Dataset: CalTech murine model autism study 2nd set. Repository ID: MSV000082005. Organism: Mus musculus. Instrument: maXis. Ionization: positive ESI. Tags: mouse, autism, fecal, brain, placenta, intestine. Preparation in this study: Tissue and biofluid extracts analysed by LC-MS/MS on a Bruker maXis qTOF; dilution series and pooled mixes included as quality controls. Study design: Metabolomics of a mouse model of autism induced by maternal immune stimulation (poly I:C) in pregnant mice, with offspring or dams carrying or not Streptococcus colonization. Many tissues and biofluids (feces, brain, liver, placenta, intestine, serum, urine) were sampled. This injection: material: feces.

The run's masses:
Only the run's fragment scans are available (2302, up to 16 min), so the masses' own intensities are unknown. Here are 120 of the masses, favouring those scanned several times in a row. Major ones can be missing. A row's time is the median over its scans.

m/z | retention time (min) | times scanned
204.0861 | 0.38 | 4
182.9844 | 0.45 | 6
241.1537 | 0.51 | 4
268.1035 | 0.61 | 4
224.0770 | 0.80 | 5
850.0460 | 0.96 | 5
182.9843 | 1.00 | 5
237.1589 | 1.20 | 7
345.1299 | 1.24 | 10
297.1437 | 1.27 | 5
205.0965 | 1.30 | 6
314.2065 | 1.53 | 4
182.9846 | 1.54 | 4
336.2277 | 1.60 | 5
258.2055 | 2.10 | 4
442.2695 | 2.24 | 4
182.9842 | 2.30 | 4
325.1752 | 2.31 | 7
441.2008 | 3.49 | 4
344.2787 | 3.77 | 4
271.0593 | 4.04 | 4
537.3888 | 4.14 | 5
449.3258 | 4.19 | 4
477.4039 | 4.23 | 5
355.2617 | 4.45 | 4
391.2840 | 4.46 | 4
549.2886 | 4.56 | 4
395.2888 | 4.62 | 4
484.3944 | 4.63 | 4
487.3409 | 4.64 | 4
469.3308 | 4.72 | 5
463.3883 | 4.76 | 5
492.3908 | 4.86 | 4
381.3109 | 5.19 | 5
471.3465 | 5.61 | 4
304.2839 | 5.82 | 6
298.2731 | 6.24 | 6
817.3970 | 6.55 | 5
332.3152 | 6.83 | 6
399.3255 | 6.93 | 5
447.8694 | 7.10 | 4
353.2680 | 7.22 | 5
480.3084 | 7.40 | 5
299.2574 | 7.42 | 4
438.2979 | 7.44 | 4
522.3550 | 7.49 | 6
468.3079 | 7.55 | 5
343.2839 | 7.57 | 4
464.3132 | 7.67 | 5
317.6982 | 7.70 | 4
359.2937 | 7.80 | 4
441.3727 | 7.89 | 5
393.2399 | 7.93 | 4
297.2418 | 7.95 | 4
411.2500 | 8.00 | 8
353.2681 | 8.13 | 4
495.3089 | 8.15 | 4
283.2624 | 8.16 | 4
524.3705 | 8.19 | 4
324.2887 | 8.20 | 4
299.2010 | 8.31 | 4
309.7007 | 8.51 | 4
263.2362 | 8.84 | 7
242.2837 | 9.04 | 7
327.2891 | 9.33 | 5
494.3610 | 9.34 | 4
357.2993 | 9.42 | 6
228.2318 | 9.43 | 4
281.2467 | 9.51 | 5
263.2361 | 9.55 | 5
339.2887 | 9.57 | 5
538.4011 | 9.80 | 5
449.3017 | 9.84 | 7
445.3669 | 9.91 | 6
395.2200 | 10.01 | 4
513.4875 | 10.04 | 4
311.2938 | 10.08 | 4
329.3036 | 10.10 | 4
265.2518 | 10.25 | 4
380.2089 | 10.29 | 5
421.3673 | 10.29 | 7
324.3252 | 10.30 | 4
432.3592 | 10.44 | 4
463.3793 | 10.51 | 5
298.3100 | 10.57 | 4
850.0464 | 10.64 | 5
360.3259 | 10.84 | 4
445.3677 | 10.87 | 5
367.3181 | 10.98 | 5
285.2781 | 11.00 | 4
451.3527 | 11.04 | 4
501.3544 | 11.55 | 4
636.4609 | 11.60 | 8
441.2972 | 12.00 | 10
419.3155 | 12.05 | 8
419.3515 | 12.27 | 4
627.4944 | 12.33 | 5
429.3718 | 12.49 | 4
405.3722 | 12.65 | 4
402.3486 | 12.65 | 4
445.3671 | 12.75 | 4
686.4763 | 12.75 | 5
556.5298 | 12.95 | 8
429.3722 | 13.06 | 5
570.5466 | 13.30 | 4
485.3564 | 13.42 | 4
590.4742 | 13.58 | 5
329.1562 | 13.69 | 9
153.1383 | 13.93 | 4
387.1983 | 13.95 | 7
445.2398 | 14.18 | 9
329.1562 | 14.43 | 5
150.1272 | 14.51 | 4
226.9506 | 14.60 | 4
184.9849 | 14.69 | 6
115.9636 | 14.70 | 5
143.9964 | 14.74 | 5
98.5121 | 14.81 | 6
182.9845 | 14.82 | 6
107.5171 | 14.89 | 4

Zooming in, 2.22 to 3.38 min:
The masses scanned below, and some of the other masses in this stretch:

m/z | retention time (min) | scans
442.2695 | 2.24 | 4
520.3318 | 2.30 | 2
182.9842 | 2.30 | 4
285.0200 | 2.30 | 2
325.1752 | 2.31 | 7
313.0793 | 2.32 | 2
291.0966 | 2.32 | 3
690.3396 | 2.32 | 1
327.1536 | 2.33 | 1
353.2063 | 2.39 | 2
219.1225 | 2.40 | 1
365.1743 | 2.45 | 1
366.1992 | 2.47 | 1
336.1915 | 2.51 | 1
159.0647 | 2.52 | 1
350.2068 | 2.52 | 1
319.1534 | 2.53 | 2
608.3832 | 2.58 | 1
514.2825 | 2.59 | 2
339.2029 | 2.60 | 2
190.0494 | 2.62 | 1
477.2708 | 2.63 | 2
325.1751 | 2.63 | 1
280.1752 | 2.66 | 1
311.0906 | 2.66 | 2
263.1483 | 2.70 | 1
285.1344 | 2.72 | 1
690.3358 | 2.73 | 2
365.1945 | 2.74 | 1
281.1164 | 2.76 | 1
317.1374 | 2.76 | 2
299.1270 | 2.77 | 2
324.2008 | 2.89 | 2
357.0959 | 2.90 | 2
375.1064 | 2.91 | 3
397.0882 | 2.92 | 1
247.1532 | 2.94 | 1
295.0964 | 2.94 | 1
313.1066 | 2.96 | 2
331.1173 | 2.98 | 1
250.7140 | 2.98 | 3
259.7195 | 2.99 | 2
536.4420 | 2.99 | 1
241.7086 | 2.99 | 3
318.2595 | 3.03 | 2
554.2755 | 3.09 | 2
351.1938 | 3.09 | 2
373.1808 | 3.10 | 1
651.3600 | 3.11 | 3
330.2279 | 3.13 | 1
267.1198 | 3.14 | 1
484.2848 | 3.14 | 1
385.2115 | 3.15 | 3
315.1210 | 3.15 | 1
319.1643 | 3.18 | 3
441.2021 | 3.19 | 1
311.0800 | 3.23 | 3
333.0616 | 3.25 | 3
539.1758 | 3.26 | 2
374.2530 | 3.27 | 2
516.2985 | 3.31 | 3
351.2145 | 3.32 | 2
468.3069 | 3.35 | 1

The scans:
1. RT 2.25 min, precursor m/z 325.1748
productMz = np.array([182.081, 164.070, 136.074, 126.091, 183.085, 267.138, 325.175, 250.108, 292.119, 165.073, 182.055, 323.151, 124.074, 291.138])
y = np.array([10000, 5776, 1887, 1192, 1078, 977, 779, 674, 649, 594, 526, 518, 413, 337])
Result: Best ion formula, uncertain: C16H25N2O5+. This spectrum alone may not be enough to confirm it.
Peak formulas, by exact mass:
- 124.074 C7H10NO+
- 126.091 C7H12NO+
- 136.074 C8H10NO+
- 164.070 C9H10NO2+
- 182.081 C9H12NO3+
- 250.108 C13H16NO4+ loss of C3H9NO
- 325.175 C16H25N2O5+ precursor

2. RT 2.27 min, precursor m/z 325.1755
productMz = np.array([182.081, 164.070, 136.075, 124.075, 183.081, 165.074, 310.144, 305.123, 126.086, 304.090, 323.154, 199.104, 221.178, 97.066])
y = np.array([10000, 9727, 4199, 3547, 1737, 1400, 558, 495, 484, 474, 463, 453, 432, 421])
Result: Best ion formula, uncertain: C16H25N2O5+. This spectrum alone may not be enough to confirm it.
Peak formulas, by exact mass:
- 124.075 C7H10NO+
- 136.075 C8H10NO+
- 164.070 C9H10NO2+
- 182.081 C9H12NO3+

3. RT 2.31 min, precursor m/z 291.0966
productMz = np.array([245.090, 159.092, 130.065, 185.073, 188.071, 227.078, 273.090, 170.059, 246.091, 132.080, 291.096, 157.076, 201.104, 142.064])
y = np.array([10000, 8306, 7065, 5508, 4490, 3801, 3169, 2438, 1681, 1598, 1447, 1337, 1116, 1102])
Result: [M+H]+ of C14H14N2O5; best candidate, uncertain: Malonyltryptophan, O=C(O)CC(=O)NC(Cc1c[nH]c2ccccc12)C(=O)O. Likely class: Carboxylic acids and derivatives.
Peak formulas, by exact mass:
- 130.065 C9H8N+
- 132.080 C9H10N+
- 142.064 C10H8N+
- 157.076 C10H9N2+
- 159.092 C10H11N2+
- 170.059 C11H8NO+
- 188.071 C11H10NO2+
- 227.078 C10H13NO5+•
- 245.090 C13H13N2O3+ loss of CH2O2
- 291.096 C14H15N2O5+ precursor
Possible structures for C14H14N2O5 [M+H]+ (probability):
- Malonyltryptophan, O=C(O)CC(=O)NC(Cc1c[nH]c2ccccc12)C(=O)O (0.65)
- not listed (0.35)

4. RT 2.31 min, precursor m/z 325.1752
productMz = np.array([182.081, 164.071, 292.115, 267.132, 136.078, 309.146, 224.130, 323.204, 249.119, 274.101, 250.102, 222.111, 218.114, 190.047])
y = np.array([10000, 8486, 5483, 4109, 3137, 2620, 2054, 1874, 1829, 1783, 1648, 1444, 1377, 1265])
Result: Best ion formula, uncertain: C16H25N2O5+. This spectrum alone may not be enough to confirm it.
Peak formulas, by exact mass:
- 164.071 C9H10NO2+
- 182.081 C9H12NO3+
- 222.111 C12H16NO3+
- 224.130 C15H16N2+•
- 267.132 C13H19N2O4+ loss of C3H6O

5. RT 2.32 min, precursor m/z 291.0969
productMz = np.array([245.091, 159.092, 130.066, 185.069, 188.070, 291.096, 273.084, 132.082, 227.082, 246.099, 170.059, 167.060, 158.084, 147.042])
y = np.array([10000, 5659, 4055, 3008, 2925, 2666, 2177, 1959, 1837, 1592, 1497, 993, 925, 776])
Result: [M+H]+ of C14H14N2O5; best candidate, uncertain: Malonyltryptophan, O=C(O)CC(=O)NC(Cc1c[nH]c2ccccc12)C(=O)O. Likely class: Carboxylic acids and derivatives.
Peak formulas, by exact mass:
- 130.066 C9H8N+
- 147.042 C9H7O2+
- 159.092 C10H11N2+
- 167.060 C11H7N2+
- 170.059 C11H8NO+
- 185.069 C11H9N2O+
- 188.070 C11H10NO2+
- 245.091 C13H13N2O3+ loss of CH2O2
- 246.099 C13H14N2O3+•
- 273.084 C14H13N2O4+ loss of H2O
- 291.096 C14H15N2O5+ precursor
Possible structures for C14H14N2O5 [M+H]+ (probability):
- Malonyltryptophan, O=C(O)CC(=O)NC(Cc1c[nH]c2ccccc12)C(=O)O (0.64)
- not listed (0.36)

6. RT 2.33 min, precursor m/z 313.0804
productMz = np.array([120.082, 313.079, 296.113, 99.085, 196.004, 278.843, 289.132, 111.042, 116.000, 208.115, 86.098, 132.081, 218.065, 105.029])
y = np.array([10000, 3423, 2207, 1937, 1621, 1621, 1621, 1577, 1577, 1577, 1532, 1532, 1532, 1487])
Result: Appears at about the same time as scan 3, and together they fit one molecule, C14H14N2O5, as [M+H]+ there and [M+Na]+ here. [M+Na]+ of C14H14N2O5; best candidate, uncertain: Malonyltryptophan, O=C(O)CC(=O)NC(Cc1c[nH]c2ccccc12)C(=O)O. Likely class: Carboxylic acids and derivatives. This ion alone may not settle the call.
Peak formulas, by exact mass:
- 105.029 C2H5N2O3+
- 111.042 C4H8NaO2+
- 120.082 C8H10N+
- 132.081 C9H10N+
- 218.065 C9H11N2NaO3+•
- 313.079 C14H14N2NaO5+ precursor

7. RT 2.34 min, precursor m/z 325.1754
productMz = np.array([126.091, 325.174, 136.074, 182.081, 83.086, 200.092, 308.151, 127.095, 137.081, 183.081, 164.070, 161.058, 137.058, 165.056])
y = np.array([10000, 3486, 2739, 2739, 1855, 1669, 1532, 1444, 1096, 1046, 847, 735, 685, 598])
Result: Best ion formula, uncertain: C16H25N2O5+.
Peak formulas, by exact mass:
- 83.086 C6H11+
- 126.091 C7H12NO+
- 136.074 C8H10NO+
- 137.058 C8H9O2+
- 137.081 C5H13O4+
- 164.070 C9H10NO2+
- 182.081 C9H12NO3+
- 183.081 C13H11O+
- 200.092 C9H14NO4+
- 325.174 C16H25N2O5+ precursor

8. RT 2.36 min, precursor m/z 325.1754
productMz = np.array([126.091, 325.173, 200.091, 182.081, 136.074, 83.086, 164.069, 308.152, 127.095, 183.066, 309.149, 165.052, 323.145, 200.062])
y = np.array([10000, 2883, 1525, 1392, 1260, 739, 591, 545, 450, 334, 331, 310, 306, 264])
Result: Best ion formula, uncertain: C16H25N2O5+.
Peak formulas, by exact mass:
- 83.086 C6H11+
- 126.091 C7H12NO+
- 136.074 C8H10NO+
- 164.069 C9H10NO2+
- 182.081 C9H12NO3+
- 200.091 C9H14NO4+
- 325.173 C16H25N2O5+ precursor

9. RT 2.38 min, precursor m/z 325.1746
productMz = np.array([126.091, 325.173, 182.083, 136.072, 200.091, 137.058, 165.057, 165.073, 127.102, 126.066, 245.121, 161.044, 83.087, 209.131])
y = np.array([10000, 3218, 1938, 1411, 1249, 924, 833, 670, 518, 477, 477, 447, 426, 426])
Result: Best ion formula, uncertain: C16H25N2O5+.
Peak formulas, by exact mass:
- 126.091 C7H12NO+
- 161.044 C6H9O5+
- 200.091 C9H14NO4+
- 325.173 C16H25N2O5+ precursor

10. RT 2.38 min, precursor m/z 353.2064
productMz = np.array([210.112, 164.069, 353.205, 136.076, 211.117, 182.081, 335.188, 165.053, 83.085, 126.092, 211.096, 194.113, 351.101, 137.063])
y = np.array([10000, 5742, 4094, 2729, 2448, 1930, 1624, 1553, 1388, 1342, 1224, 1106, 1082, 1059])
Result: Fragments with one fitting formula: 136.076 C8H10NO+, 126.092 C7H12NO+, 83.085 C6H11+. Formula candidates: C18H29N2O5+ 0.10.

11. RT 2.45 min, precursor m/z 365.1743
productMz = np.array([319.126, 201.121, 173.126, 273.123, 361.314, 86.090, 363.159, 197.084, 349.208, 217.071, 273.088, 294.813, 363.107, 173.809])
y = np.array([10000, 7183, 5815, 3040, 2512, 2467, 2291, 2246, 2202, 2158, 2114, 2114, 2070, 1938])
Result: Not annotated.

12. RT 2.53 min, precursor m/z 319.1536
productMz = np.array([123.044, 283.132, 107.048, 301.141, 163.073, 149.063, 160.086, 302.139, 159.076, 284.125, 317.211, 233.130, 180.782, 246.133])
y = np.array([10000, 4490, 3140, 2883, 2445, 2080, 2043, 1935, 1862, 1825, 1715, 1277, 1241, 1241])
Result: Neutral losses: H2O to 301.141, 2 H2O to 283.132.

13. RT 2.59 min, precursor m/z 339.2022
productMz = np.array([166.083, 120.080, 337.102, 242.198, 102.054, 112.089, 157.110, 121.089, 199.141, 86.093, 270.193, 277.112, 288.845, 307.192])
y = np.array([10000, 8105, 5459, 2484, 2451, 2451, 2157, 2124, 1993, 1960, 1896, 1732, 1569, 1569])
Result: Fragments with one fitting formula: 120.080 C8H10N+, 102.054 C4H8NO2+.

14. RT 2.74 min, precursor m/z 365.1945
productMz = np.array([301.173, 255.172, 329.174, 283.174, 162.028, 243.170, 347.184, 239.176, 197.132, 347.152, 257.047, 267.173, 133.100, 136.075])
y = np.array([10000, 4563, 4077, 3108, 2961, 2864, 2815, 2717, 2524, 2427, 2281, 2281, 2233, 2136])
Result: Neutral losses: H2O to 347.184.

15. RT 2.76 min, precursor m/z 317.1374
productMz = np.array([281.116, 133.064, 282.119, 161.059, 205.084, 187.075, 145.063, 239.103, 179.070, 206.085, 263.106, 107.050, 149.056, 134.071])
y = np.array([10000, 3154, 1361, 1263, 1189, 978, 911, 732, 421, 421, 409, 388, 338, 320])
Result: Likely formula C18H20O5 ([M+H]+, ion C18H21O5+).
Peak formulas, by exact mass:
- 133.064 C9H9O+
- 161.059 C10H9O2+
- 179.070 C10H11O3+
- 187.075 C12H11O2+
- 205.084 C12H13O3+
- 263.106 C18H15O2+ loss of 3 H2O
- 281.116 C18H17O3+ loss of 2 H2O

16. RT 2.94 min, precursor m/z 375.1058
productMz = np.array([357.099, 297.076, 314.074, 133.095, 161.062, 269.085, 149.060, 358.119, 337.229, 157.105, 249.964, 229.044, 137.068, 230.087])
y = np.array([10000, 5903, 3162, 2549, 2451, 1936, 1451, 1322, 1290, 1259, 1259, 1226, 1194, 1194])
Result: Best ion formula, uncertain: C19H19O8+. A better scan would help confirm this. Much of the strong signal is not assigned to this ion.

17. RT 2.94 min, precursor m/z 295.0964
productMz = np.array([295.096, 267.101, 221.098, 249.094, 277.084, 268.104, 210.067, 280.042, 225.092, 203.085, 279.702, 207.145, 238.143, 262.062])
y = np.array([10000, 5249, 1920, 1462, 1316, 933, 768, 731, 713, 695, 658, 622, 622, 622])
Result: Likely formula C18H14O4 ([M+H]+, ion C18H15O4+).
Peak formulas, by exact mass:
- 203.085 C16H11+ loss of C2H4O4
- 210.067 C14H10O2+•
- 262.062 C17H10O3+•
- 267.101 C17H15O3+ loss of CO
- 277.084 C18H13O3+ loss of H2O
- 295.096 C18H15O4+ precursor

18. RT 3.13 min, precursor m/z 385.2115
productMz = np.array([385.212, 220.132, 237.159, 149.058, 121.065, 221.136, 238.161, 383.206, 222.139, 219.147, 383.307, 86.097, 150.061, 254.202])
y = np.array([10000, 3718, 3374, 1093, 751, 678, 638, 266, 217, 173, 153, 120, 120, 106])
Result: Ion formula C22H29N2O4+; adduct and structure open.
Peak formulas, by exact mass:
- 121.065 C8H9O+
- 149.058 C9H9O2+
- 219.147 C13H19N2O+
- 220.132 C13H18NO2+
- 237.159 C13H21N2O2+
- 385.212 C22H29N2O4+ precursor

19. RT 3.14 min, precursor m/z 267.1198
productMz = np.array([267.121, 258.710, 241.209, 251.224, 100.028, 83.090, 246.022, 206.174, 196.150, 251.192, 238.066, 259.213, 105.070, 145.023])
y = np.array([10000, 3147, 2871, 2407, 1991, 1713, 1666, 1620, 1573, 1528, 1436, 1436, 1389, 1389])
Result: Fragments with one fitting formula: 105.070 C8H9+.

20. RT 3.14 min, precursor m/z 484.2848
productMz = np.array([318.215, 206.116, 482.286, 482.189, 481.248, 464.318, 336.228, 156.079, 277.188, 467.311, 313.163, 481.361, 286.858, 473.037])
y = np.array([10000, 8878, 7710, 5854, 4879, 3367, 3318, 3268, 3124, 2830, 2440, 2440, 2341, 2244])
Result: Not annotated.

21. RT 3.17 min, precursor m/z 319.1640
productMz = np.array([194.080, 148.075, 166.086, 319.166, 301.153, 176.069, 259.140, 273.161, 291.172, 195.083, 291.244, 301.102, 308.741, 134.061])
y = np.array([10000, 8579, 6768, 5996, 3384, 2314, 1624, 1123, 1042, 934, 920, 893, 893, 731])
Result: Likely formula C17H22N2O4 ([M+H]+, ion C17H23N2O4+).
Peak formulas, by exact mass:
- 148.075 C9H10NO+
- 166.086 C9H12NO2+
- 176.069 C10H10NO2+
- 194.080 C10H12NO3+
- 301.153 C17H21N2O3+ loss of H2O
- 319.166 C17H23N2O4+ precursor

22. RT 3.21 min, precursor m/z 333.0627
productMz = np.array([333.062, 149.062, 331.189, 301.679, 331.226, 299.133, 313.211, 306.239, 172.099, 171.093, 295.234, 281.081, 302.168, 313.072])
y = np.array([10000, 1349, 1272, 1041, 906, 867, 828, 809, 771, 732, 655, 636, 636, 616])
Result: Ion formula C12H14N4NaO4S+; adduct and structure open. This ion alone may not settle the call.

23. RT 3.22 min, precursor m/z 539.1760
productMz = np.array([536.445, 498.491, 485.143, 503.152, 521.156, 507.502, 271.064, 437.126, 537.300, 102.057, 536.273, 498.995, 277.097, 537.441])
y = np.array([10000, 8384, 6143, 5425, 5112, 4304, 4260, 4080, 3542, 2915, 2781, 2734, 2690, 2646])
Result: Neutral losses: 2 H2O to 503.152, 3 H2O to 485.143.

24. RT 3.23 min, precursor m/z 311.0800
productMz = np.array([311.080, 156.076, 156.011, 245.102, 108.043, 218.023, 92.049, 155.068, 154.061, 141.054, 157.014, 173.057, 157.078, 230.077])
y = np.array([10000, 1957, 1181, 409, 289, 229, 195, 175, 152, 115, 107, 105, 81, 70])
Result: Neutral formula C12H14N4O4S ([M+H]+); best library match Sulfadimethoxine, SMILES n1c(OC)cc(NS(=O)(=O)c2ccc(N)cc2)nc1OC. The spectrum does not separate it from Sulfadoxine (COc1ncnc(NS(=O)(=O)c2ccc(N)cc2)c1OC). Compound class: Benzenoids / Benzene and substituted derivatives.
Peak formulas, by exact mass:
- 92.049 C6H6N+
- 108.043 C6H6NO+
- 154.061 C6H8N3O2+
- 156.011 C6H6NO2S+
- 156.076 C6H10N3O2+
- 218.023 C6H8N3O4S+ loss of C6H7N
- 245.102 C12H13N4O2+ loss of H2O2S
- 311.080 C12H15N4O4S+ precursor

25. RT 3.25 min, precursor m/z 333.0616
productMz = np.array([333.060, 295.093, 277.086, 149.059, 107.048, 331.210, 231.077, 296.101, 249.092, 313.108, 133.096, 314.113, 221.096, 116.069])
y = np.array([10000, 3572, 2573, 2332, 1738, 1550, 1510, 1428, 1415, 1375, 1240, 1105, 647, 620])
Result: Appears at about the same time as scan 24, and together they fit one molecule, C12H14N4O4S, as [M+H]+ there and [M+Na]+ here. That would make the ion C12H14N4NaO4S+.

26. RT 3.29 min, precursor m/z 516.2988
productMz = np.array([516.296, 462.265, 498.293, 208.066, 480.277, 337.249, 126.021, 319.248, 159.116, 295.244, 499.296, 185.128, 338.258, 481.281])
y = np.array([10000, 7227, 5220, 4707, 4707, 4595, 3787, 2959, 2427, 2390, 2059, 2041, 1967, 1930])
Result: Likely formula C26H45NO7S ([M+H]+, ion C26H46NO7S+). Likely class: Steroids and steroid derivatives.
Peak formulas, by exact mass:
- 126.021 C2H8NO3S+
- 159.116 C12H15+
- 295.244 C19H35S+
- 319.248 C17H35O5+
- 337.249 C24H33O+
- 338.258 C24H34O+•
- 462.265 C26H40NO4S+ loss of 3 H2O
- 480.277 C26H42NO5S+ loss of 2 H2O
- 516.296 C26H46NO7S+ precursor
Possible structures for C26H45NO7S [M+H]+ (probability):
- taurohyocholic acid, CC(CCC(=O)NCCS(=O)(=O)O)C1CCC2C3C(O)C(O)C4CC(O)CCC4(C)C3CCC12C (0.08)
- CC(CCC(=O)NCCS(=O)(=O)O)C1CCC2C3(O)CCC4CC(O)CCC4(C)C3CC(O)C12C (0.07)
- Taurocholic acid, CC(CCC(=O)NCCS(=O)(=O)O)C1CCC2C3C(O)CC4CC(O)CCC4(C)C3CC(O)C12C (0.04)
- not listed (0.81)

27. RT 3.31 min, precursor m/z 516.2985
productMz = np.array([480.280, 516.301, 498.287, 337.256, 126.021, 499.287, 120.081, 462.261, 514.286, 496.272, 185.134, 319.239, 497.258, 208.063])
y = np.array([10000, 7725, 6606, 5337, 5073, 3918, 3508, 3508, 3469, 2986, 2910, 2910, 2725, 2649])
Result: Ion formula C26H46NO7S+; adduct and structure open. Likely class: Steroids and steroid derivatives.
Peak formulas, by exact mass:
- 120.081 C8H10N+
- 126.021 C2H8NO3S+
- 185.134 C11H21S+
- 208.063 C7H14NO4S+
- 319.239 C24H31+
- 498.287 C26H44NO6S+ loss of H2O
- 516.301 C26H46NO7S+ precursor

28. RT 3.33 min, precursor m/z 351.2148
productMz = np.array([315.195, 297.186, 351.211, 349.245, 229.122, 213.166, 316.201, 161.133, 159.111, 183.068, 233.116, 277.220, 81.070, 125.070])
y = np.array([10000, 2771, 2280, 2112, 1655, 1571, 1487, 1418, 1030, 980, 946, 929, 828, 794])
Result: Likely formula C20H30O5 ([M+H]+, ion C20H31O5+). A better scan would help confirm this.
Peak formulas, by exact mass:
- 81.070 C6H9+
- 161.133 C12H17+
- 233.116 C14H17O3+
- 297.186 C20H25O2+ loss of 3 H2O
- 315.195 C20H27O3+ loss of 2 H2O
- 316.201 C20H28O3+•
- 351.211 C20H31O5+ precursor

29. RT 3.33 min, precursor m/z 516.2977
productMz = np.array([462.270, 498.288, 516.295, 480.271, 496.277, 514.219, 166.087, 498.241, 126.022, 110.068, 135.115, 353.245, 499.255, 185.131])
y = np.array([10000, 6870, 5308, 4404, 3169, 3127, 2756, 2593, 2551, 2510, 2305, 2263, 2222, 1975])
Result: Ion formula C26H46NO7S+; adduct and structure open. A better scan would help confirm this.

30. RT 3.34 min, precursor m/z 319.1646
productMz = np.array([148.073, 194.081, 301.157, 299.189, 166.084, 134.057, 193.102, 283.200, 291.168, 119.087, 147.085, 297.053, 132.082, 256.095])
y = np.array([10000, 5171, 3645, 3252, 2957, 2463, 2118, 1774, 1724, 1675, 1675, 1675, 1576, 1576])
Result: Best ion formula, uncertain: C17H23N2O4+. A better scan would help confirm this.

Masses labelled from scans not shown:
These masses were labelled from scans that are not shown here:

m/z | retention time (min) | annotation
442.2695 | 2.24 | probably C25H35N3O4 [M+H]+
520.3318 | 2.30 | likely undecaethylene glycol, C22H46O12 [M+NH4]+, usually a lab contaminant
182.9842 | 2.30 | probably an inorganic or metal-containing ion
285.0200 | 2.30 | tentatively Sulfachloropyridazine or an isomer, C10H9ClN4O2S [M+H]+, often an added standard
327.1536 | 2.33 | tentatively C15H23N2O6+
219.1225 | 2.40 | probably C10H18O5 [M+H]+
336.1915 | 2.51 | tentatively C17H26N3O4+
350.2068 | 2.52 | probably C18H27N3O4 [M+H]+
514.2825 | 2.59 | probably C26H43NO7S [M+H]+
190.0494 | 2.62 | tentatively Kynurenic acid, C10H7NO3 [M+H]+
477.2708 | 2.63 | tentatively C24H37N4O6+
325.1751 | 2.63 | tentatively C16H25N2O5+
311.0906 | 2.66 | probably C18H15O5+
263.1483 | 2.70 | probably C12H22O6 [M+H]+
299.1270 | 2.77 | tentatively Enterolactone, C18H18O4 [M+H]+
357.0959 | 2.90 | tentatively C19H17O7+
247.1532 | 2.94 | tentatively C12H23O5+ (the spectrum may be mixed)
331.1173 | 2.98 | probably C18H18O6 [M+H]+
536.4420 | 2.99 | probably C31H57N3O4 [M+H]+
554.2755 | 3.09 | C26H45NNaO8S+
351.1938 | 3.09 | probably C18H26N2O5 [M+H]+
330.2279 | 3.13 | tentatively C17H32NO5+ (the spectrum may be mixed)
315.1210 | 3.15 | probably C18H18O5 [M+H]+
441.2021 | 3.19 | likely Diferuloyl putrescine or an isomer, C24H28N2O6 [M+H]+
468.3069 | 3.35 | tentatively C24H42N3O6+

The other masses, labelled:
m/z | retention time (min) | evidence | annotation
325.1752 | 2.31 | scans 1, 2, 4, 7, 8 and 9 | tentatively C16H25N2O5+
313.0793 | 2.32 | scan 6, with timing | probably [M+Na]+ of the molecule that gives 291.0966 (tentatively Malonyltryptophan)
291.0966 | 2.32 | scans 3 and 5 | tentatively Malonyltryptophan, C14H14N2O5 [M+H]+
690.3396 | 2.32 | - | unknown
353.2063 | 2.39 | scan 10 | unknown
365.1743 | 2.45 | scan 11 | unknown
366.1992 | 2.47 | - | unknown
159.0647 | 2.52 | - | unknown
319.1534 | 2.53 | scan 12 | unknown
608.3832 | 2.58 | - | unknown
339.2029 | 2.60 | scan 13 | unknown
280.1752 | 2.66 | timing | probably [M+NH4]+ of the molecule that gives 263.1483 (C12H22O6)
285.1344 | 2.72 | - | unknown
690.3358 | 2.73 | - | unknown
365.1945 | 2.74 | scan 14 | unknown
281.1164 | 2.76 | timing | probably [M+H-H2O]+ of the molecule that gives 299.1270 (tentatively Enterolactone)
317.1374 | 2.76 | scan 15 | probably C18H20O5 [M+H]+
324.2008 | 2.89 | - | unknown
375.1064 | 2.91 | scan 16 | tentatively C19H19O8+ (the spectrum may be mixed)
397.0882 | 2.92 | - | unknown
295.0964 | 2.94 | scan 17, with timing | probably [M+H-2H2O]+ of the molecule that gives 331.1173 (C18H18O6)
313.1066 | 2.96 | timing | probably [M+H-H2O]+ of the molecule that gives 331.1173 (C18H18O6)
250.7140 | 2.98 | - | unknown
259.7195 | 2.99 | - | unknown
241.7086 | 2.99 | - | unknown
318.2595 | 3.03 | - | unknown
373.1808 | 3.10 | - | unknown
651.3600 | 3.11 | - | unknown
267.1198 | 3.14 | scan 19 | unknown
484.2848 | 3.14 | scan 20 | unknown
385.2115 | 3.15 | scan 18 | C22H29N2O4+
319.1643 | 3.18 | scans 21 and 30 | probably C17H22N2O4 [M+H]+
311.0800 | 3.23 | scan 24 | putatively Sulfadimethoxine or an isomer, C12H14N4O4S [M+H]+, often an added standard
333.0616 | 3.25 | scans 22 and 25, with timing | probably [M+Na]+ of the molecule that gives 311.0800 (putatively Sulfadimethoxine or an isomer), often an added standard
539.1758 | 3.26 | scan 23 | unknown
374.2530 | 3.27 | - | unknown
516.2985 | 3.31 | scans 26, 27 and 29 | probably C26H45NO7S [M+H]+
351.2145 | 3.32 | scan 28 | probably C20H30O5 [M+H]+

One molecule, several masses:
- At 2.32 min, 2 masses probably come from one molecule, tentatively Malonyltryptophan (C14H14N2O5): 291.0966 [M+H]+ and 313.0793 [M+Na]+.
- At 2.70 min, 2 masses probably come from one molecule, C12H22O6: 263.1483 [M+H]+ and 280.1752 [M+NH4]+.
- At 2.77 min, 2 masses probably come from one molecule, tentatively Enterolactone (C18H18O4): 299.1270 [M+H]+ and 281.1164 [M+H-H2O]+.
- At 2.98 min, 3 masses probably come from one molecule, C18H18O6: 331.1173 [M+H]+, 313.1066 [M+H-H2O]+ and 295.0964 [M+H-2H2O]+.
- At 3.23 min, 2 masses probably come from one molecule, putatively Sulfadimethoxine or an isomer (C12H14N4O4S), often an added standard: 311.0800 [M+H]+ and 333.0616 [M+Na]+.